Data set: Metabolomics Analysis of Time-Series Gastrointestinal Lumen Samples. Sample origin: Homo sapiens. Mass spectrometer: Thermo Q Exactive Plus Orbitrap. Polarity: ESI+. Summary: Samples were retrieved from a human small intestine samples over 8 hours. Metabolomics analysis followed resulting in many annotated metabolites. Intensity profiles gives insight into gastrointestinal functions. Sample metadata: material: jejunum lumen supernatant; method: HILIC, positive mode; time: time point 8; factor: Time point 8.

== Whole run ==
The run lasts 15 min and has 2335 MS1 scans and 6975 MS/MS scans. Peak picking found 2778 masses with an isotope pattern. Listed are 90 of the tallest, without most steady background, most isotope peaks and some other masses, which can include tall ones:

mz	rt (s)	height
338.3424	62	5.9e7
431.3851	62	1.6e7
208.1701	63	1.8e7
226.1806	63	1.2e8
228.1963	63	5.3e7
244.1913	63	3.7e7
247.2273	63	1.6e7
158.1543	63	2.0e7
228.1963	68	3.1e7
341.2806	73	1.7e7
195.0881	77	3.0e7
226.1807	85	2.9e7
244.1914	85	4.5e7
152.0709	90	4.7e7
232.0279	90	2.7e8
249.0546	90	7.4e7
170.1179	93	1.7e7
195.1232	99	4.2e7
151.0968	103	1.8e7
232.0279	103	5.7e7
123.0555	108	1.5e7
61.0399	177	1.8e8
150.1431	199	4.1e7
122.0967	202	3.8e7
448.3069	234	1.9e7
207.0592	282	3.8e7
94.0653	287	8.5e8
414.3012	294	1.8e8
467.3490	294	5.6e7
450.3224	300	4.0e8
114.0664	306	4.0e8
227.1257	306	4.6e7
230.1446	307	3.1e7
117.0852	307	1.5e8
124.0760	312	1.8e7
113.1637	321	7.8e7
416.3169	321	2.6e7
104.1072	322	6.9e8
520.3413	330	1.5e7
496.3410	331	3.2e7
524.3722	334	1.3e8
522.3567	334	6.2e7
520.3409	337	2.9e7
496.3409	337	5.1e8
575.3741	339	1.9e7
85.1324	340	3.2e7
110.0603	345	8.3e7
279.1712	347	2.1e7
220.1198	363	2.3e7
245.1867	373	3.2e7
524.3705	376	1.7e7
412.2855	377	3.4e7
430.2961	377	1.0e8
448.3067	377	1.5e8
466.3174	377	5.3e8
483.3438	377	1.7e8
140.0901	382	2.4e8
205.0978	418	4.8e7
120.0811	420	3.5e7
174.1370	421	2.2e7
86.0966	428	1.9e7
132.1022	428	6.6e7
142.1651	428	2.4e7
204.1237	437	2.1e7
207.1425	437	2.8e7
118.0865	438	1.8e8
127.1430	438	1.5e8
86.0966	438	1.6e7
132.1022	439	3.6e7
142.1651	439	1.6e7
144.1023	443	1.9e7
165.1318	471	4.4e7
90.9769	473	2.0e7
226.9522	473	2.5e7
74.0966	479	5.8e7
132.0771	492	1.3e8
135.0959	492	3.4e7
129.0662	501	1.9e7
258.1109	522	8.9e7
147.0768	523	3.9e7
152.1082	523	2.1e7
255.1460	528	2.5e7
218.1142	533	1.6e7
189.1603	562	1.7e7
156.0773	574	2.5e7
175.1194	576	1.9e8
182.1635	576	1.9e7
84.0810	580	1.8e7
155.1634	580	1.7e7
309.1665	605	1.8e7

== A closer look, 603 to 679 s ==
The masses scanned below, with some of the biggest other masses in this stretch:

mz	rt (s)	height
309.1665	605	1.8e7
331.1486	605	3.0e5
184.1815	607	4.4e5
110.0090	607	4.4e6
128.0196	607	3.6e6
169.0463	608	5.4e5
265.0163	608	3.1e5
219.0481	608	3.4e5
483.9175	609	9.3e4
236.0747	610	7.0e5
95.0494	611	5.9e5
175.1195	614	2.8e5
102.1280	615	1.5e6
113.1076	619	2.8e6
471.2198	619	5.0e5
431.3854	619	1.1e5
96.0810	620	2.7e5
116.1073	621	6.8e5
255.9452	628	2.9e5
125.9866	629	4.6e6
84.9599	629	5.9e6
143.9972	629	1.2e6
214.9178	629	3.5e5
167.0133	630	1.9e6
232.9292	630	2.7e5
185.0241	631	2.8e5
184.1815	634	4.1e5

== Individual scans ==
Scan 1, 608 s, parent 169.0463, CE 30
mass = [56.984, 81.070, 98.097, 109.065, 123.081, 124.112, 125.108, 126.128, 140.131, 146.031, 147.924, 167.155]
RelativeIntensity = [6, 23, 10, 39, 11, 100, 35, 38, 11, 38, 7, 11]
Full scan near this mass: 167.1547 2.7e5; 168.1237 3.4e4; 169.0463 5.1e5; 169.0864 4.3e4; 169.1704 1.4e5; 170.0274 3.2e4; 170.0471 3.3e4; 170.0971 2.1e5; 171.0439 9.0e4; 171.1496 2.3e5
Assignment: Unassigned.

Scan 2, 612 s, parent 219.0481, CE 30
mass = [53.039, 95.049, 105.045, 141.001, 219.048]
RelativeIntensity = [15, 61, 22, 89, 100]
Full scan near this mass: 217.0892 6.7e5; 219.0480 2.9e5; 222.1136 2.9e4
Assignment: C12H11O2S+; most likely C12H10O2S as [M+H]+. No structure assigned. Likely class: Benzene and substituted derivatives.
Chance of each structure for C12H10O2S [M+H]+: Diphenylsulfone, O=S(=O)(c1ccccc1)c1ccccc1 47%; not listed 53%
Peak formulas, by exact mass: 53.039 C4H5+; 95.049 C6H7O+; 141.001 C6H5O2S+ loss of C6H6; 219.048 C12H11O2S+ (precursor)

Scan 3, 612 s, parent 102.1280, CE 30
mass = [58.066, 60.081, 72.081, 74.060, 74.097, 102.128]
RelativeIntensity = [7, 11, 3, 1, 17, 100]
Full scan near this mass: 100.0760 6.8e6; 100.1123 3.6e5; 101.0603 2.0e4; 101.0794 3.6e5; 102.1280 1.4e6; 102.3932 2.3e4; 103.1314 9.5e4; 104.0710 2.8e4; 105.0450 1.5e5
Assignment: The ion is C6H16N+. Likely class: Organonitrogen compounds.
Peak formulas, by exact mass: 58.066 C3H8N+ loss of C3H8; 60.081 C3H10N+ loss of C3H6; 72.081 C4H10N+ loss of C2H6; 74.097 C4H12N+ loss of C2H4; 102.128 C6H16N+ (precursor)

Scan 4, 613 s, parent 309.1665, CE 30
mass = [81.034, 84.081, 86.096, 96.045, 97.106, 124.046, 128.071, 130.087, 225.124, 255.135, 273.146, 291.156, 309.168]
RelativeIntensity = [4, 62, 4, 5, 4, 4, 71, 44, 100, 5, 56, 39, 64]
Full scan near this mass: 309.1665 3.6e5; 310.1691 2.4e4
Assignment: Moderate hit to fructosyl-lysine, C(CCNCC(=O)C(O)C(O)C(O)CO)CC(N)C(=O)O; C12H24N2O7 as [M+H]+. The formula is firmer than the structure.
Peak formulas, by exact mass: 81.034 C5H5O+; 84.081 C5H10N+; 86.096 C5H12N+; 96.045 C5H6NO+; 128.071 C6H10NO2+; 130.087 C6H12NO2+; 225.124 C11H17N2O3+; 255.135 C12H19N2O4+ loss of 3 H2O; 273.146 C12H21N2O5+ loss of 2 H2O; 291.156 C12H23N2O6+ loss of H2O; 309.168 C12H25N2O7+ (precursor)

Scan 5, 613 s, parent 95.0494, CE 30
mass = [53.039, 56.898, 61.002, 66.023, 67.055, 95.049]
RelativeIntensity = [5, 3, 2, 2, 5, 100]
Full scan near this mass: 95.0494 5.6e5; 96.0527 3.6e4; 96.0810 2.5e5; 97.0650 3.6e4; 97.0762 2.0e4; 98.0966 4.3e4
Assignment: The ion is C6H7O+.
Chance of each structure for C6H6O [M+H]+: 3-methylpenta-1,2,4-trien-1-one, C=CC(C)=C=C=O 19%; 2-ethynylbut-3-enal, C#CC(C=C)C=O 14%; 2-propa-1,2-dienylcyclopropan-1-one, C=C=CC1CC1=O 11%; not listed 56%
Peak formulas, by exact mass: 53.039 C4H5+ loss of C2H2O; 67.055 C5H7+ loss of CO; 95.049 C6H7O+ (precursor)

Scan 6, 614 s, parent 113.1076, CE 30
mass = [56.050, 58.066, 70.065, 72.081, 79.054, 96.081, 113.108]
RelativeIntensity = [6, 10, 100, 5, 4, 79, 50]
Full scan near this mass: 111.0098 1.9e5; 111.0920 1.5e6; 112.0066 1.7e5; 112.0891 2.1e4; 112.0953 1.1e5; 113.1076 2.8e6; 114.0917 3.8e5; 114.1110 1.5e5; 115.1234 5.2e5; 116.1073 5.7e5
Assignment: The ion is C6H13N2+.
Peak formulas, by exact mass: 56.050 C3H6N+ loss of C3H7N; 58.066 C3H8N+ loss of C3H5N; 70.065 C4H8N+ loss of C2H5N; 72.081 C4H10N+ loss of C2H3N; 96.081 C6H10N+ loss of NH3; 113.108 C6H13N2+ (precursor)

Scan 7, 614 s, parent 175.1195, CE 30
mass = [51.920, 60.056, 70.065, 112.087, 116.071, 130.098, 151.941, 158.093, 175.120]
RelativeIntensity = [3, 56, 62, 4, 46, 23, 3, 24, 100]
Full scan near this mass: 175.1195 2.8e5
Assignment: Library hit: Arginine; C6H14N4O2; [M+H]+; N=C(N)NCCCC(N)C(=O)O. Belongs to Organic acids and derivatives / Carboxylic acids and derivatives.
Peak formulas, by exact mass: 70.065 C4H8N+; 116.071 C5H10NO2+ loss of CH5N3; 130.098 C5H12N3O+ loss of CH3NO; 158.093 C6H12N3O2+ loss of NH3; 175.120 C6H15N4O2+ (precursor)

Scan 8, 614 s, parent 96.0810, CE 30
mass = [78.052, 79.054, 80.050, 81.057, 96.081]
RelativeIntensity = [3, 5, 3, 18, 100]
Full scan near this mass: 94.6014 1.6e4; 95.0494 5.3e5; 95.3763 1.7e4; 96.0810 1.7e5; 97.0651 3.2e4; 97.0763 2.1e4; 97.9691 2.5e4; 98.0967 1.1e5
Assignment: C6H10N+; most likely C6H9N as [M+H]+. No structure assigned.
Chance of each structure for C6H9N [M+H]+: 2,5-Dimethyl-1H-pyrrole, Cc1ccc(C)[nH]1 21%; 2,4-dimethyl-1H-pyrrole, Cc1c[nH]c(C)c1 9%; 2,3-dimethyl-1H-pyrrole, Cc1cc[nH]c1C 5%; not listed 65%
Peak formulas, by exact mass: 79.054 C6H7+ loss of NH3; 80.050 C5H6N+ loss of CH4; 96.081 C6H10N+ (precursor)

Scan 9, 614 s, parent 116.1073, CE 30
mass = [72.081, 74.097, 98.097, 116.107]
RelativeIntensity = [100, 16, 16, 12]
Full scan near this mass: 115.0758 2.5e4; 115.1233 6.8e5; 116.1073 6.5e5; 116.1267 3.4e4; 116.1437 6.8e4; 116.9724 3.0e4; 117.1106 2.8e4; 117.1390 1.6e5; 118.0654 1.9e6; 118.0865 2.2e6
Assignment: The ion is C6H14NO+.
Peak formulas, by exact mass: 72.081 C4H10N+ loss of C2H4O; 74.097 C4H12N+ loss of C2H2O; 98.097 C6H12N+ loss of H2O; 116.107 C6H14NO+ (precursor)

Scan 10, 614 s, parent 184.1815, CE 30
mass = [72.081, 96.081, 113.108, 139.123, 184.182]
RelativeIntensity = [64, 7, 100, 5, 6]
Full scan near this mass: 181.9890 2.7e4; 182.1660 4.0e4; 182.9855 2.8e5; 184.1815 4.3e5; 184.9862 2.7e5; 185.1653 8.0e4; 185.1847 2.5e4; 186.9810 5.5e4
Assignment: The ion is C10H22N3+.
Peak formulas, by exact mass: 72.081 C4H10N+; 96.081 C6H10N+ loss of C4H12N2; 113.108 C6H13N2+ loss of C4H9N; 139.123 C8H15N2+ loss of C2H7N; 184.182 C10H22N3+ (precursor)

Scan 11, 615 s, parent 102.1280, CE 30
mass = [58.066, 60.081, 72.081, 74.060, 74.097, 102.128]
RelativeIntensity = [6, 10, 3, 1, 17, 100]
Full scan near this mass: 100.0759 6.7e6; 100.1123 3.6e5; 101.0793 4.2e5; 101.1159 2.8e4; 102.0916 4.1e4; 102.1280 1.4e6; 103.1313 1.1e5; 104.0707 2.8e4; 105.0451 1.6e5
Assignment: The ion is C6H16N+. Likely class: Organonitrogen compounds.
Peak formulas, by exact mass: 58.066 C3H8N+ loss of C3H8; 60.081 C3H10N+ loss of C3H6; 72.081 C4H10N+ loss of C2H6; 74.097 C4H12N+ loss of C2H4; 102.128 C6H16N+ (precursor)

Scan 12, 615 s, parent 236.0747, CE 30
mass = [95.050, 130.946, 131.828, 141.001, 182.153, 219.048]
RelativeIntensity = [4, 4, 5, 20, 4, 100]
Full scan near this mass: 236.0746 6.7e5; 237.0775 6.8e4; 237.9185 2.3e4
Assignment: Diphenylsulfone, O=S(=O)(c1ccccc1)c1ccccc1; C12H10O2S, [M+NH4]+. No standard was run.
Chance of each structure for C12H10O2S [M+NH4]+: Diphenylsulfone, O=S(=O)(c1ccccc1)c1ccccc1 95%; not listed 5%
Peak formulas, by exact mass: 95.050 C6H7O+; 141.001 C6H5O2S+ loss of C6H9N; 219.048 C12H11O2S+ loss of NH3

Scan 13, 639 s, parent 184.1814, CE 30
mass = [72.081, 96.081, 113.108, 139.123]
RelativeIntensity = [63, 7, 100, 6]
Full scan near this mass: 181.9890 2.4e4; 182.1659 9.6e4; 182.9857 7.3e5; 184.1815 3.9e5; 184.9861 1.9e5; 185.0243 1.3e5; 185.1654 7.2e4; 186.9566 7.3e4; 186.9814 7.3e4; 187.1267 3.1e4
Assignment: The ion is C10H22N3+.
Peak formulas, by exact mass: 72.081 C4H10N+; 96.081 C6H10N+ loss of C4H12N2; 113.108 C6H13N2+ loss of C4H9N; 139.123 C8H15N2+ loss of C2H7N

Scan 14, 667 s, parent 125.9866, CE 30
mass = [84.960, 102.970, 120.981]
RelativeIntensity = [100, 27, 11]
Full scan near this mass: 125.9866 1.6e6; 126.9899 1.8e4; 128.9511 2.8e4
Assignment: Probably not a sample metabolite as such: calcium adduct ion, CaC3H4NO2+.

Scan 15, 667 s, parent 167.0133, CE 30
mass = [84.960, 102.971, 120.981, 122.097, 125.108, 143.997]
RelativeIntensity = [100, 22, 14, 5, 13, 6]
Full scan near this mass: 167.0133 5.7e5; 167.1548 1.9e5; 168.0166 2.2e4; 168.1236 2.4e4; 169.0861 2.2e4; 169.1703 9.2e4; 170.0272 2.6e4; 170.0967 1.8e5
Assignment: Likely inorganic or metal-containing ion.

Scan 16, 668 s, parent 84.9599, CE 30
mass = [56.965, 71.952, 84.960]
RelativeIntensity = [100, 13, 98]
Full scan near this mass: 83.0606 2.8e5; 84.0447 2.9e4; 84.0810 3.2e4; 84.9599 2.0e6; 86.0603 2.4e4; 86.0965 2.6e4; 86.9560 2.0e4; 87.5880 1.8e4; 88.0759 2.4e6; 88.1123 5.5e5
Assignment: Likely inorganic or metal-containing ion. A better scan would help confirm this.

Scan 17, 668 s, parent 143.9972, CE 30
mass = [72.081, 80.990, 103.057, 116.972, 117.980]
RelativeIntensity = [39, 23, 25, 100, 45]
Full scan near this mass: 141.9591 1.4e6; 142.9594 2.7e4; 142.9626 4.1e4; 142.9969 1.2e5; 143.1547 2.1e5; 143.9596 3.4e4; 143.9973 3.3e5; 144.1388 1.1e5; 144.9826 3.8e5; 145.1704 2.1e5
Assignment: Likely inorganic or metal-containing ion. A better scan would help confirm this.

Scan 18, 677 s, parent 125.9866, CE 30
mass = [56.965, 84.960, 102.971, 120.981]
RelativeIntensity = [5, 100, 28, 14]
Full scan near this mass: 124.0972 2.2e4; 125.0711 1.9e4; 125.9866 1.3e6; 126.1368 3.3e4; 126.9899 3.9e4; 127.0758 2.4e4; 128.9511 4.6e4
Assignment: Probably not a sample metabolite as such: calcium adduct ion, CaC3H4NO2+.

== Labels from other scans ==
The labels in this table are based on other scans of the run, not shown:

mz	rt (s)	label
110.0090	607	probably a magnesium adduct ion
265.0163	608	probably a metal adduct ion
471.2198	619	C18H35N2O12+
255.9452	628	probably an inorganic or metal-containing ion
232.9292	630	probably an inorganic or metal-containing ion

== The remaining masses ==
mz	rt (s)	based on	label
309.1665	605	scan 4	tentatively fructosyl-lysine or an isomer, C12H24N2O7 [M+H]+
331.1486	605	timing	probably [M+Na]+ of the molecule that gives 309.1665 (tentatively fructosyl-lysine or an isomer)
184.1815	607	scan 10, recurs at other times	C10H22N3+ (perhaps background, or a peak's tail)
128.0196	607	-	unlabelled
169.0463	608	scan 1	unlabelled
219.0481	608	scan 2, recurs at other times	probably C12H10O2S [M+H]+ (perhaps background, or a peak's tail)
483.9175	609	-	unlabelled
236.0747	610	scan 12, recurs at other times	Diphenylsulfone, C12H10O2S [M+NH4]+, usually a lab contaminant (perhaps background, or a peak's tail)
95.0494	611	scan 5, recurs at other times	C6H7O+ (perhaps background, or a peak's tail)
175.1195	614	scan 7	putatively Arginine, C6H14N4O2 [M+H]+
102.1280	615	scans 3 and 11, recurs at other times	C6H16N+ (perhaps background, or a peak's tail)
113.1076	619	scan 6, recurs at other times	C6H13N2+ (perhaps background, or a peak's tail)
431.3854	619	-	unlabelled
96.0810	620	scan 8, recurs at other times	probably C6H9N [M+H]+ (perhaps background, or a peak's tail)
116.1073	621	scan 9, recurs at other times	C6H14NO+ (perhaps background, or a peak's tail)
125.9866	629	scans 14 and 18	probably a calcium adduct ion
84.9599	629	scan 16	probably an inorganic or metal-containing ion
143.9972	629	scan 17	probably an inorganic or metal-containing ion
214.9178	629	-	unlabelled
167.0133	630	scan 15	probably an inorganic or metal-containing ion
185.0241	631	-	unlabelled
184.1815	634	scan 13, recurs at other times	C10H22N3+ (perhaps background, or a peak's tail)

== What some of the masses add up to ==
- At 605 s, 2 masses probably come from one molecule, tentatively fructosyl-lysine or an isomer (C12H24N2O7): 309.1665 [M+H]+ and 331.1486 [M+Na]+.